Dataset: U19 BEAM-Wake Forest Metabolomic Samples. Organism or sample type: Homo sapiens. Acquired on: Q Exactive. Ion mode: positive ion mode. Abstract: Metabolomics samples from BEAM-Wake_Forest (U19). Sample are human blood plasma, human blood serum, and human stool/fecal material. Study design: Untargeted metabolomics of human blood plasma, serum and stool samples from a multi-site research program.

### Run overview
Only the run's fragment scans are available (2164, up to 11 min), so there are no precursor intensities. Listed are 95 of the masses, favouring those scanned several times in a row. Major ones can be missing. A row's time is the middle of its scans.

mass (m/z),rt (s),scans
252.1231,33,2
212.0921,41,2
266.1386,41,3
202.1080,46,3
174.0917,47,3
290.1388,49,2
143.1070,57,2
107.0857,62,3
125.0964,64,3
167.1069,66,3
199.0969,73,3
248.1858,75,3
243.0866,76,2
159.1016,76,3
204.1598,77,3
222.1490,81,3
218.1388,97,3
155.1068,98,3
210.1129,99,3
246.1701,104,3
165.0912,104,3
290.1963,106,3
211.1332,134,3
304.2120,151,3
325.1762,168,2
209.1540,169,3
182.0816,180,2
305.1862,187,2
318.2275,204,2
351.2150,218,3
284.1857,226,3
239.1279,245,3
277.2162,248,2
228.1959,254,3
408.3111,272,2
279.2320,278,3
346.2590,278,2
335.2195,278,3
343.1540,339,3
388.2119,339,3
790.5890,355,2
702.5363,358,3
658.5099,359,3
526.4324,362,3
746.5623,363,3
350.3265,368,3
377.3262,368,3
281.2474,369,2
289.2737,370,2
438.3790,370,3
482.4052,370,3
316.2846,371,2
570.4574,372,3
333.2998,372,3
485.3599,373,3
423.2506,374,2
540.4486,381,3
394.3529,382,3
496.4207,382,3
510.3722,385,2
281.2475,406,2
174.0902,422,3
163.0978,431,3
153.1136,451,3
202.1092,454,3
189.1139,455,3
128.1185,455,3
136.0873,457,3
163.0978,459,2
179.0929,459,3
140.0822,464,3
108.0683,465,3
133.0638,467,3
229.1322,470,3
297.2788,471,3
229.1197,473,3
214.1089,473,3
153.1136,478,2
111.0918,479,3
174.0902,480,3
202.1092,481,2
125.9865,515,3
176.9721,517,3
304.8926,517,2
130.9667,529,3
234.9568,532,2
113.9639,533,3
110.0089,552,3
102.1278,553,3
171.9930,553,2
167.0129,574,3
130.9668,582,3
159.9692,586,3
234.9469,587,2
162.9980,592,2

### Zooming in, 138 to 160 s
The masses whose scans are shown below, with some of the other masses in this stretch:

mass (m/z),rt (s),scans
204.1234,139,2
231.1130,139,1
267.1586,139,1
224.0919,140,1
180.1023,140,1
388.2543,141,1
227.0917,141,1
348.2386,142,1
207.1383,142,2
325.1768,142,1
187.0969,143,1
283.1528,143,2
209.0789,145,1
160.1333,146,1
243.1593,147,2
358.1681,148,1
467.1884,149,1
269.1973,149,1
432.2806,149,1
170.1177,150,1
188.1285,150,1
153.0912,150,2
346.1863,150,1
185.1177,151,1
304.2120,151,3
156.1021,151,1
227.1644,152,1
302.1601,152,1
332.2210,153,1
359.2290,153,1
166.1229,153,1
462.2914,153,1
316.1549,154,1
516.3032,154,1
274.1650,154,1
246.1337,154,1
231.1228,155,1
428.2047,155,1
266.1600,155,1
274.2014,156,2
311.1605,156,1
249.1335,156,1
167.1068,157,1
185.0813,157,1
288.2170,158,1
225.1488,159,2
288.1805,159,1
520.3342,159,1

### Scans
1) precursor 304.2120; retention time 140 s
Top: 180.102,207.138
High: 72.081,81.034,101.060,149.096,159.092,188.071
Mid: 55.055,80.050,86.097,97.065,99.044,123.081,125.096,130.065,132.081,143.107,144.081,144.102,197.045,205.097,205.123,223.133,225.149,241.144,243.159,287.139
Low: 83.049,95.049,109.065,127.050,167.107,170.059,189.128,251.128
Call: Composition C15H30NO5+; not identified further. A better scan would help confirm this.
Peak formulas, by exact mass:
243.159 = C13H23O4+ (loss of C2H7NO)
241.144 = C13H21O4+
225.149 = C13H21O3+
223.133 = C13H19O3+
207.138 = C13H19O2+
205.123 = C13H17O2+
189.128 = C13H17O+
167.107 = C10H15O2+
149.096 = C10H13O+
143.107 = C8H15O2+ (loss of C7H15NO3)
125.096 = C8H13O+ (loss of C7H17NO4)
123.081 = C8H11O+
109.065 = C7H9O+
101.060 = C5H9O2+
99.044 = C5H7O2+
97.065 = C6H9O+
95.049 = C6H7O+
83.049 = C5H7O+
81.034 = C5H5O+
55.055 = C4H7+

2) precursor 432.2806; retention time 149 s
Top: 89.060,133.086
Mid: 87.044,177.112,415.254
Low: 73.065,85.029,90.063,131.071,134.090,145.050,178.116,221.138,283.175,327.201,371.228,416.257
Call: [M+NH4]+ of C18H38O10, probably Nonaethylene glycol, OCCOCCOCCOCCOCCOCCOCCOCCOCCO. Class: Organooxygen compounds.
Peak formulas, by exact mass:
415.254 = C18H39O10+ (loss of NH3)
177.112 = C8H17O4+
133.086 = C6H13O3+
89.060 = C4H9O2+
87.044 = C4H7O2+
Ranked candidates for C18H38O10 [M+NH4]+:
Nonaethylene glycol, OCCOCCOCCOCCOCCOCCOCCOCCOCCO 88%
not listed 12%

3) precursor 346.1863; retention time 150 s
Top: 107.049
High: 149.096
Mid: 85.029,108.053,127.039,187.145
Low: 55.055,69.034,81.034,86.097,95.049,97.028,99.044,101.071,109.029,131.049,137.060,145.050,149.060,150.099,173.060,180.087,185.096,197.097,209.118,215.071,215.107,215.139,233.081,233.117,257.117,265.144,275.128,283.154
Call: [M+NH4]+ of C16H24O7; a weak lead is Rhododendrin, CC(CCc1ccc(O)cc1)OC1OC(CO)C(O)C(O)C1O or something close to it.
Peak formulas, by exact mass:
173.060 = C11H9O2+
149.096 = C10H13O+ (loss of C6H15NO6)
145.050 = C6H9O4+
127.039 = C6H7O3+
107.049 = C7H7O+
85.029 = C4H5O2+

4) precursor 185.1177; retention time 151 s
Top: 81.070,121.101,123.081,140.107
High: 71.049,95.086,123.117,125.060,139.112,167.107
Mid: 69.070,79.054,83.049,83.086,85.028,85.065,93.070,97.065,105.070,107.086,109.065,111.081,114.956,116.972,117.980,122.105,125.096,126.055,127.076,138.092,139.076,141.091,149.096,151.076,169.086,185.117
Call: Ion C10H17O3+, likely [M+H]+ of C10H16O3; structure open.
Peak formulas, by exact mass:
185.117 = C10H17O3+ precursor
169.086 = C9H13O3+ (loss of CH4)
167.107 = C10H15O2+ (loss of H2O)
151.076 = C9H11O2+
149.096 = C10H13O+ (loss of 2 H2O)
141.091 = C8H13O2+ (loss of C2H4O)
139.112 = C9H15O+ (loss of CH2O2)
139.076 = C8H11O2+ (loss of C2H6O)
127.076 = C7H11O2+ (loss of C3H6O)
125.096 = C8H13O+ (loss of C2H4O2)
125.060 = C7H9O2+ (loss of C3H8O)
123.117 = C9H15+ (loss of CH2O3)
123.081 = C8H11O+ (loss of C2H6O2)
121.101 = C9H13+ (loss of CH2O2 + H2O)
111.081 = C7H11O+ (loss of C3H6O2)
109.065 = C7H9O+ (loss of C3H8O2)
107.086 = C8H11+ (loss of C2H6O3)
105.070 = C8H9+
97.065 = C6H9O+ (loss of C4H8O2)
95.086 = C7H11+ (loss of C3H6O3)
93.070 = C7H9+ (loss of C3H8O3)
85.065 = C5H9O+ (loss of C5H8O2)
85.028 = C4H5O2+ (loss of C6H12O)
83.086 = C6H11+ (loss of C4H6O3)
83.049 = C5H7O+ (loss of C5H10O2)
81.070 = C6H9+ (loss of C4H8O3)
79.054 = C6H7+ (loss of C4H10O3)
71.049 = C4H7O+ (loss of C6H10O2)
69.070 = C5H9+ (loss of C5H8O3)

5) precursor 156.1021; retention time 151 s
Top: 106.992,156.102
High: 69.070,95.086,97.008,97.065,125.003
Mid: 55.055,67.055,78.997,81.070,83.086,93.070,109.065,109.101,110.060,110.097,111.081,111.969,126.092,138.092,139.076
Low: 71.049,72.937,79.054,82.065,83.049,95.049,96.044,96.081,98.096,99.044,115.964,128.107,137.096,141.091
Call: Ion C8H14NO2+, likely [M+H]+ of C8H13NO2; structure open.
Peak formulas, by exact mass:
156.102 = C8H14NO2+ precursor
139.076 = C8H11O2+ (loss of NH3)
138.092 = C8H12NO+ (loss of H2O)
128.107 = C7H14NO+ (loss of CO)
126.092 = C7H12NO+ (loss of CH2O)
111.081 = C7H11O+ (loss of CH3NO)
110.097 = C7H12N+ (loss of CH2O2)
110.060 = C6H8NO+ (loss of C2H6O)
109.065 = C7H9O+ (loss of CH5NO)
99.044 = C5H7O2+ (loss of C3H7N)
98.096 = C6H12N+ (loss of C2H2O2)
97.065 = C6H9O+ (loss of C2H5NO)
96.081 = C6H10N+ (loss of C2H4O2)
96.044 = C5H6NO+ (loss of C3H8O)
95.086 = C7H11+ (loss of CH3NO2)
95.049 = C6H7O+ (loss of C2H7NO)
93.070 = C7H9+ (loss of CH5NO2)
83.086 = C6H11+ (loss of C2H3NO2)
83.049 = C5H7O+ (loss of C3H7NO)
82.065 = C5H8N+ (loss of C3H6O2)
81.070 = C6H9+ (loss of C2H5NO2)
79.054 = C6H7+ (loss of C2H7NO2)
71.049 = C4H7O+ (loss of C4H7NO)
69.070 = C5H9+ (loss of C3H5NO2)
67.055 = C5H7+ (loss of C3H7NO2)
55.055 = C4H7+ (loss of C4H7NO2)

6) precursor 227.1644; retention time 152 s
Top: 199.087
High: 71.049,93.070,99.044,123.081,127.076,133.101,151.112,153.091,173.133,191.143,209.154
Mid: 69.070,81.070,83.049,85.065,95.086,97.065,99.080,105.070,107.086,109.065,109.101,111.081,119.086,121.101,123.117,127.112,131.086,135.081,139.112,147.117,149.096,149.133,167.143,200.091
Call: Ion C13H23O3+, likely [M+H]+ of C13H22O3; structure open.
Peak formulas, by exact mass:
209.154 = C13H21O2+ (loss of H2O)
191.143 = C13H19O+ (loss of 2 H2O)
173.133 = C13H17+ (loss of 3 H2O)
167.143 = C11H19O+ (loss of C2H4O2)
153.091 = C9H13O2+ (loss of C4H10O)
151.112 = C10H15O+ (loss of C3H8O2)
149.133 = C11H17+ (loss of C2H6O3)
149.096 = C10H13O+
147.117 = C11H15+
139.112 = C9H15O+ (loss of C4H8O2)
133.101 = C10H13+
131.086 = C10H11+
127.112 = C8H15O+ (loss of C5H8O2)
127.076 = C7H11O2+ (loss of C6H12O)
123.117 = C9H15+ (loss of C4H8O3)
123.081 = C8H11O+ (loss of C5H12O2)
121.101 = C9H13+ (loss of C4H10O3)
119.086 = C9H11+
111.081 = C7H11O+ (loss of C6H12O2)
109.101 = C8H13+ (loss of C5H10O3)
109.065 = C7H9O+ (loss of C6H14O2)
107.086 = C8H11+ (loss of C5H12O3)
105.070 = C8H9+
99.080 = C6H11O+ (loss of C7H12O2)
99.044 = C5H7O2+ (loss of C8H16O)
97.065 = C6H9O+ (loss of C7H14O2)
95.086 = C7H11+ (loss of C6H12O3)
93.070 = C7H9+ (loss of C6H14O3)
85.065 = C5H9O+ (loss of C8H14O2)
83.049 = C5H7O+ (loss of C8H16O2)
81.070 = C6H9+ (loss of C7H14O3)
71.049 = C4H7O+ (loss of C9H16O2)
69.070 = C5H9+ (loss of C8H14O3)

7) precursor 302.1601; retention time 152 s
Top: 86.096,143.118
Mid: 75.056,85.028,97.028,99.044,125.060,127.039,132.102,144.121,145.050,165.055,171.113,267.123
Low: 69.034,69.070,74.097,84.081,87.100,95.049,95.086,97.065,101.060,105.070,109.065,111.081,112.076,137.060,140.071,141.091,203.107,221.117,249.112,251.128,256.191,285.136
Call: Best ion formula, uncertain: C14H24NO6+. A better scan would help confirm this. Some main peaks are unassigned, so the spectrum may be mixed.

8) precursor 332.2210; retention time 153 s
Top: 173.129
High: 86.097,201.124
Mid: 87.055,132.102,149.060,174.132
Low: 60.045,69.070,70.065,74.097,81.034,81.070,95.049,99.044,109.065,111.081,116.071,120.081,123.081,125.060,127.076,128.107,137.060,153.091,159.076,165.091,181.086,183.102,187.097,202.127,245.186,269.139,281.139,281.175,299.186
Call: Small ions: 132.102 C6H14NO2+, 87.055 C3H7N2O+, 86.097 C5H12N+. Commonly read as 86.097 (leucine or isoleucine immonium), though other structures fit.

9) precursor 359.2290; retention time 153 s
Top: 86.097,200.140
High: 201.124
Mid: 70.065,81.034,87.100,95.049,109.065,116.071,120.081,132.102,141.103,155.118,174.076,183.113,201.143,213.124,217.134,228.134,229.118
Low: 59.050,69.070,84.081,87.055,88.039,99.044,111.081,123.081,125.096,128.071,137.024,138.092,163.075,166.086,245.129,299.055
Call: [M+H]+ of C16H30N4O5; a weak lead is Asn-Leu-Ile, CCC(C)C(NC(=O)C(CC(C)C)NC(=O)C(N)CC(N)=O)C(=O)O or something close to it.
Peak formulas, by exact mass:
245.129 = C14H17N2O2+
229.118 = C10H17N2O4+ (loss of C6H14N2O)
228.134 = C10H18N3O3+ (loss of C6H13NO2)
217.134 = C13H17N2O+
213.124 = C10H17N2O3+ (loss of C6H14N2O2)
201.124 = C9H17N2O3+ (loss of C7H14N2O2)
200.140 = C9H18N3O2+ (loss of C7H13NO3)
183.113 = C9H15N2O2+ (loss of C7H16N2O3)
174.076 = C7H12NO4+ (loss of C9H19N3O)
166.086 = C9H12NO2+ (loss of C7H19N3O3)
163.075 = C10H11O2+
155.118 = C8H15N2O+
141.103 = C7H13N2O+
137.024 = C7H5O3+
132.102 = C6H14NO2+
128.071 = C6H10NO2+
120.081 = C8H10N+
116.071 = C5H10NO2+
109.065 = C7H9O+
99.044 = C5H7O2+
95.049 = C6H7O+
88.039 = C3H6NO2+
86.097 = C5H12N+
84.081 = C5H10N+
81.034 = C5H5O+
70.065 = C4H8N+

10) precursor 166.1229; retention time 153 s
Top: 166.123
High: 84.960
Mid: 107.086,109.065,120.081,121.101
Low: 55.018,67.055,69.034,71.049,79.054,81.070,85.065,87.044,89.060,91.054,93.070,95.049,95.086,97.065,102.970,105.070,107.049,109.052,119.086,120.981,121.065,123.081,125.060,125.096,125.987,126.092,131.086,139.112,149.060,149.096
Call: Composition C10H16NO+; not identified further.
Peak formulas, by exact mass:
166.123 = C10H16NO+ precursor
149.096 = C10H13O+ (loss of NH3)
131.086 = C10H11+ (loss of H2O + NH3)
126.092 = C7H12NO+ (loss of C3H4)
125.096 = C8H13O+ (loss of C2H3N)
123.081 = C8H11O+ (loss of C2H5N)
121.101 = C9H13+ (loss of CH3NO)
121.065 = C8H9O+ (loss of C2H7N)
120.081 = C8H10N+ (loss of C2H6O)
109.065 = C7H9O+ (loss of C3H7N)
109.052 = C6H7NO+•
107.086 = C8H11+ (loss of C2H5NO)
107.049 = C7H7O+ (loss of C3H9N)
105.070 = C8H9+ (loss of C2H7NO)
95.086 = C7H11+ (loss of C3H5NO)
95.049 = C6H7O+ (loss of C4H9N)
93.070 = C7H9+ (loss of C3H7NO)
85.065 = C5H9O+ (loss of C5H7N)
81.070 = C6H9+ (loss of C4H7NO)
79.054 = C6H7+ (loss of C4H9NO)
67.055 = C5H7+ (loss of C5H9NO)

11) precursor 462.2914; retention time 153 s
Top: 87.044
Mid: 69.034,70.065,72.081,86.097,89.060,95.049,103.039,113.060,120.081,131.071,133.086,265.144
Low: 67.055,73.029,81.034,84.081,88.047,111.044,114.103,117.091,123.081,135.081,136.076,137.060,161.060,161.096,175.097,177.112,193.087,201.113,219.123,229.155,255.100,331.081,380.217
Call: Ion C19H44NO11+, likely [M+NH4]+ of C19H40O11; structure open. A better scan would help confirm this.
Peak formulas, by exact mass:
175.097 = C8H15O4+
133.086 = C6H13O3+
131.071 = C6H11O3+
117.091 = C6H13O2+
113.060 = C6H9O2+
103.039 = C4H7O3+
95.049 = C6H7O+
89.060 = C4H9O2+
87.044 = C4H7O2+
69.034 = C4H5O+
Ranked candidates for C19H40O11 [M+NH4]+:
OCCOCCOCCOCCOCC(O)COCCOCCOCCOCCO (in silico) 5%
OCCOCCOCCOCCOCCOCC(O)COCCOCCOCCO (in silico) 5%
not listed 90%

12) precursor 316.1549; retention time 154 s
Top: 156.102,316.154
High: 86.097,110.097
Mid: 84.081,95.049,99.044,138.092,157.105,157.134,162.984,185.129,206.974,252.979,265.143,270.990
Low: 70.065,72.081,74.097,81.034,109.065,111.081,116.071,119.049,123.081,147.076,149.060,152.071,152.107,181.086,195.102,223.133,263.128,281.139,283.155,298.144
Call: Formula candidates: C18H22NO4+ 0.85. Top candidate: [M+H]+ of C18H21NO4. Under C18H22NO4+: peaks explained: 298.144 C18H20NO3+, 263.128 C15H19O4+, 181.086 C10H13O3+, 156.102 C8H14NO2+, 152.071 C8H10NO2+, 138.092 C8H12NO+, 110.097 C7H12N+, 109.065 C7H9O+, 99.044 C5H7O2+, 95.049 C6H7O+, 86.097 C5H12N+, 84.081 C5H10N+.

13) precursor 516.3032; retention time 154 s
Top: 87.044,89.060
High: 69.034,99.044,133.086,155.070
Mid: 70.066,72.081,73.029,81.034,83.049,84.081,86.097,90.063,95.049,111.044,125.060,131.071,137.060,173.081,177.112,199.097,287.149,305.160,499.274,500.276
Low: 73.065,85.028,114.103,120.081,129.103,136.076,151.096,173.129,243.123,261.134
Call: Best ion formula, uncertain: C22H46NO12+.
Peak formulas, by exact mass:
499.274 = C22H43O12+ (loss of NH3)
261.134 = C12H21O6+
199.097 = C10H15O4+
177.112 = C8H17O4+
173.081 = C8H13O4+
155.070 = C8H11O3+
151.096 = C6H15O4+
137.060 = C8H9O2+
133.086 = C6H13O3+
131.071 = C6H11O3+
125.060 = C7H9O2+
111.044 = C6H7O2+
99.044 = C5H7O2+
95.049 = C6H7O+
89.060 = C4H9O2+
87.044 = C4H7O2+
83.049 = C5H7O+
81.034 = C5H5O+
73.065 = C4H9O+
73.029 = C3H5O2+
69.034 = C4H5O+
Ranked candidates for C22H42O12 [M+NH4]+:
OCCOCCOCCOCCOC1COC2C(OCCOCCOCCOCCO)COC12 28%
O=C(CCCCC(=O)OCCOCCOCCOCCO)OCCOCCOCCOCCO 6%
OCCOCCOCCOCCOCCOC1COC2C(OCCOCCOCCO)COC12 (in silico) 3%
not listed 63%

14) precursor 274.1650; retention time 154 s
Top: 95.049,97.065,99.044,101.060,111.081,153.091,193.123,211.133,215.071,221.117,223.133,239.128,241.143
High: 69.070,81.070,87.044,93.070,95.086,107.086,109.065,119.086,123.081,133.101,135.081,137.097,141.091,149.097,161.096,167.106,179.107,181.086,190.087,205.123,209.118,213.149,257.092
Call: Composition C13H24NO5+; not identified further.
Peak formulas, by exact mass:
239.128 = C13H19O4+ (loss of H2O + NH3)
221.117 = C13H17O3+ (loss of 2 H2O + NH3)
213.149 = C12H21O3+ (loss of CH3NO2)
211.133 = C12H19O3+ (loss of CH5NO2)
209.118 = C12H17O3+
193.123 = C12H17O2+
190.087 = C11H12NO2+
181.086 = C10H13O3+
179.107 = C11H15O2+
167.106 = C10H15O2+ (loss of C3H9NO3)
161.096 = C11H13O+
153.091 = C9H13O2+ (loss of C4H11NO3)
149.097 = C10H13O+
141.091 = C8H13O2+ (loss of C5H11NO3)
137.097 = C9H13O+ (loss of C4H11NO4)
135.081 = C9H11O+
133.101 = C10H13+
123.081 = C8H11O+ (loss of C5H13NO4)
119.086 = C9H11+
111.081 = C7H11O+ (loss of C6H13NO4)
109.065 = C7H9O+ (loss of C6H15NO4)
107.086 = C8H11+ (loss of C5H13NO5)
101.060 = C5H9O2+ (loss of C8H15NO3)
99.044 = C5H7O2+ (loss of C8H17NO3)
97.065 = C6H9O+ (loss of C7H15NO4)
95.086 = C7H11+ (loss of C6H13NO5)
95.049 = C6H7O+ (loss of C7H17NO4)
93.070 = C7H9+ (loss of C6H15NO5)
87.044 = C4H7O2+ (loss of C9H17NO3)
81.070 = C6H9+ (loss of C7H15NO5)
69.070 = C5H9+

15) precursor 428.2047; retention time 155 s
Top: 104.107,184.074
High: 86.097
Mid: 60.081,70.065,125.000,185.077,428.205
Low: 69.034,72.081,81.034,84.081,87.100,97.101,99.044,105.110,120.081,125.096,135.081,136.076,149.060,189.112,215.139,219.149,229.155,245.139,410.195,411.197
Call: Likely the lipid LPC 9:1;O2 (C17H34NO9P, [M+H]+).
Peak formulas, by exact mass:
428.205 = C17H35NO9P+ precursor
184.074 = C5H15NO4P+
125.000 = C2H6O4P+
104.107 = C5H14NO+
86.097 = C5H12N+
70.065 = C4H8N+
60.081 = C3H10N+

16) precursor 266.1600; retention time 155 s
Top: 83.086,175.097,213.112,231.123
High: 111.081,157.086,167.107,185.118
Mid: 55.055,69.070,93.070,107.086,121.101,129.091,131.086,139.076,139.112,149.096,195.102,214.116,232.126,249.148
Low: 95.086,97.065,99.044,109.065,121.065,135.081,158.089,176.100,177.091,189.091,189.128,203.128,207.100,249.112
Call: A weak lead: MG 8:1;O2, C11H20O6, [M+NH4]+.
Peak formulas, by exact mass:
231.123 = C11H19O5+ (loss of H2O + NH3)
213.112 = C11H17O4+ (loss of 2 H2O + NH3)
203.128 = C10H19O4+ (loss of CH5NO2)
195.102 = C11H15O3+
185.118 = C10H17O3+
177.091 = C11H13O2+
175.097 = C8H15O4+ (loss of C3H9NO2)
167.107 = C10H15O2+
157.086 = C8H13O3+
149.096 = C10H13O+
139.112 = C9H15O+
139.076 = C8H11O2+
131.086 = C10H11+
129.091 = C7H13O2+ (loss of C4H11NO4)
121.101 = C9H13+
111.081 = C7H11O+
107.086 = C8H11+
99.044 = C5H7O2+
93.070 = C7H9+
83.086 = C6H11+ (loss of C5H13NO6)
69.070 = C5H9+ (loss of C6H15NO6)
55.055 = C4H7+

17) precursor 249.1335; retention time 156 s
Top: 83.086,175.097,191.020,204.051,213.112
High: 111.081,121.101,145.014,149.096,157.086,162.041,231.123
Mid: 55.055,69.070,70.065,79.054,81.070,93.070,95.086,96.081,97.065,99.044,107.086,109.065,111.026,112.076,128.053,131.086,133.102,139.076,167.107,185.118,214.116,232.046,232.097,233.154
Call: Appears at about the same time as scan 16, and the two masses fit one molecule, C11H20O6, as [M+NH4]+ there and [M+H]+ here. The ion is then C11H21O6+.
Peak formulas, by exact mass:
231.123 = C11H19O5+ (loss of H2O)
213.112 = C11H17O4+ (loss of 2 H2O)
185.118 = C10H17O3+ (loss of CH2O2 + H2O)
175.097 = C8H15O4+ (loss of C3H6O2)
167.107 = C10H15O2+
157.086 = C8H13O3+ (loss of C3H8O3)
149.096 = C10H13O+
139.076 = C8H11O2+
133.102 = C10H13+
131.086 = C10H11+
121.101 = C9H13+
111.081 = C7H11O+ (loss of C4H10O5)
109.065 = C7H9O+
107.086 = C8H11+
99.044 = C5H7O2+ (loss of C6H14O4)
97.065 = C6H9O+ (loss of C5H12O5)
95.086 = C7H11+ (loss of C4H10O6)
93.070 = C7H9+
83.086 = C6H11+ (loss of C5H10O6)
81.070 = C6H9+ (loss of C5H12O6)
79.054 = C6H7+
69.070 = C5H9+ (loss of C6H12O6)
55.055 = C4H7+ (loss of C7H14O6)

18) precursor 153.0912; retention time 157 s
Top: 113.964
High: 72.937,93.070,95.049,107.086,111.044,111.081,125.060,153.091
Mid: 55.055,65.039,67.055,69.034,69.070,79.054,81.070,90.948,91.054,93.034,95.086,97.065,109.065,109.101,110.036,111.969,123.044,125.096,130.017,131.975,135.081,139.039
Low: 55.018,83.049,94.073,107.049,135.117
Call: Ion C9H13O2+, likely [M+H]+ of C9H12O2; structure open.
Peak formulas, by exact mass:
153.091 = C9H13O2+ precursor
135.081 = C9H11O+ (loss of H2O)
125.096 = C8H13O+ (loss of CO)
125.060 = C7H9O2+ (loss of C2H4)
123.044 = C7H7O2+ (loss of C2H6)
111.081 = C7H11O+ (loss of C2H2O)
111.044 = C6H7O2+ (loss of C3H6)
109.101 = C8H13+ (loss of CO2)
109.065 = C7H9O+ (loss of C2H4O)
107.086 = C8H11+ (loss of CH2O2)
107.049 = C7H7O+ (loss of C2H6O)
97.065 = C6H9O+ (loss of C3H4O)
95.086 = C7H11+ (loss of C2H2O2)
95.049 = C6H7O+ (loss of C3H6O)
93.070 = C7H9+ (loss of C2H4O2)
93.034 = C6H5O+ (loss of C3H8O)
91.054 = C7H7+ (loss of C2H6O2)
81.070 = C6H9+ (loss of C3H4O2)
79.054 = C6H7+ (loss of C3H6O2)
69.070 = C5H9+ (loss of C4H4O2)
69.034 = C4H5O+ (loss of C5H8O)
67.055 = C5H7+ (loss of C4H6O2)
65.039 = C5H5+ (loss of C4H8O2)
55.055 = C4H7+ (loss of C5H6O2)
55.018 = C3H3O+ (loss of C6H10O)

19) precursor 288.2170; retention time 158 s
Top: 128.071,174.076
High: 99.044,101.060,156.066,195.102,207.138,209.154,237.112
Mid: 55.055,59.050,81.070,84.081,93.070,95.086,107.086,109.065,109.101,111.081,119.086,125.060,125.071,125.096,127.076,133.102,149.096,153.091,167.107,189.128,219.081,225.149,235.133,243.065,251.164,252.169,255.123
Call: Best ion formula, uncertain: C15H30NO4+.
Peak formulas, by exact mass:
225.149 = C13H21O3+
209.154 = C13H21O2+
207.138 = C13H19O2+
189.128 = C13H17O+
174.076 = C7H12NO4+ (loss of C8H18)
156.066 = C7H10NO3+
153.091 = C9H13O2+
149.096 = C10H13O+
133.102 = C10H13+
128.071 = C6H10NO2+ (loss of C9H20O2)
127.076 = C7H11O2+ (loss of C8H19NO2)
125.096 = C8H13O+ (loss of C7H17NO3)
125.060 = C7H9O2+
119.086 = C9H11+
111.081 = C7H11O+ (loss of C8H19NO3)
109.101 = C8H13+ (loss of C7H17NO4)
109.065 = C7H9O+
107.086 = C8H11+
101.060 = C5H9O2+ (loss of C10H21NO2)
99.044 = C5H7O2+ (loss of C10H23NO2)
95.086 = C7H11+ (loss of C8H19NO4)
93.070 = C7H9+
84.081 = C5H10N+
81.070 = C6H9+
59.050 = C3H7O+
55.055 = C4H7+

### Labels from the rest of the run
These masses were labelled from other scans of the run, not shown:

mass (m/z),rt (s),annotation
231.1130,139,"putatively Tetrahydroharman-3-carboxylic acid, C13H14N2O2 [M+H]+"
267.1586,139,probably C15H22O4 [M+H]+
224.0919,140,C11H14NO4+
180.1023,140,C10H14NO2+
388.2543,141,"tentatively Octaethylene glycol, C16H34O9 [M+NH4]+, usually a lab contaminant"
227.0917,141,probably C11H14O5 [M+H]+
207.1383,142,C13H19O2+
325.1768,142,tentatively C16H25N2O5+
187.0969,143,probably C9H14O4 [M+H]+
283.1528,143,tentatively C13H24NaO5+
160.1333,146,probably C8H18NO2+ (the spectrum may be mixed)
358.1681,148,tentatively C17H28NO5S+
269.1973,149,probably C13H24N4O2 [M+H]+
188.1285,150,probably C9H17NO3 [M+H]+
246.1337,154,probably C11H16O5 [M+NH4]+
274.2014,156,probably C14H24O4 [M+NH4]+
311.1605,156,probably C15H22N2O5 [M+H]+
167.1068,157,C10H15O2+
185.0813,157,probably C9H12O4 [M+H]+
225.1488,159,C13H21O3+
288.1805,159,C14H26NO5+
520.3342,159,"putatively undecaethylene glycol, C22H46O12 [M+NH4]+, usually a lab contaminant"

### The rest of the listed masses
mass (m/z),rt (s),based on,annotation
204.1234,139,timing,probably [M+NH4]+ of the molecule that gives 187.0969 (C9H14O4)
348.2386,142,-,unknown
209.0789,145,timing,probably [M+Na]+ of the molecule that gives 187.0969 (C9H14O4)
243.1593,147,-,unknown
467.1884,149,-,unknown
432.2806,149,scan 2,"likely Nonaethylene glycol, C18H38O10 [M+NH4]+, usually a lab contaminant"
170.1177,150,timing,probably [M+NH4]+ of the molecule that gives 153.0912 (C9H12O2)
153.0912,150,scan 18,probably C9H12O2 [M+H]+
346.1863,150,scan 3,"tentatively Rhododendrin or an isomer, C16H24O7 [M+NH4]+"
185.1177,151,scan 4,probably C10H16O3 [M+H]+
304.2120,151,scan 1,probably C15H30NO5+
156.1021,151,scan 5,probably C8H13NO2 [M+H]+
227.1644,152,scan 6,probably C13H22O3 [M+H]+
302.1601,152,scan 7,tentatively C14H24NO6+ (the spectrum may be mixed)
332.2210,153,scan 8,unknown
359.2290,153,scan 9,"tentatively Asn-Leu-Ile or an isomer, C16H30N4O5 [M+H]+"
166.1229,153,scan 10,C10H16NO+
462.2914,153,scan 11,probably C19H40O11 [M+NH4]+
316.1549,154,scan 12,unknown
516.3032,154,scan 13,tentatively C22H46NO12+
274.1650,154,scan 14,C13H24NO5+
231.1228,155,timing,probably [M+H-H2O]+ of the molecule that gives 266.1600 (tentatively MG 8:1;O2)
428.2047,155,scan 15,"likely LPC 9:1;O2, C17H34NO9P [M+H]+"
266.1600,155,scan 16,"tentatively MG 8:1;O2, C11H20O6 [M+NH4]+"
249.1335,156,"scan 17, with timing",probably [M+H]+ of the molecule that gives 266.1600 (tentatively MG 8:1;O2)
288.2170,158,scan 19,tentatively C15H30NO4+

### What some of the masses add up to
- At 143 s, 3 masses probably come from one molecule, C9H14O4: 187.0969 [M+H]+, 209.0789 [M+Na]+ and 204.1234 [M+NH4]+.
- At 150 s, 2 masses probably come from one molecule, C9H12O2: 153.0912 [M+H]+ and 170.1177 [M+NH4]+.
- At 155 s, 3 masses probably come from one molecule, tentatively MG 8:1;O2 (C11H20O6): 266.1600 [M+NH4]+, 249.1335 [M+H]+ and 231.1228 [M+H-H2O]+.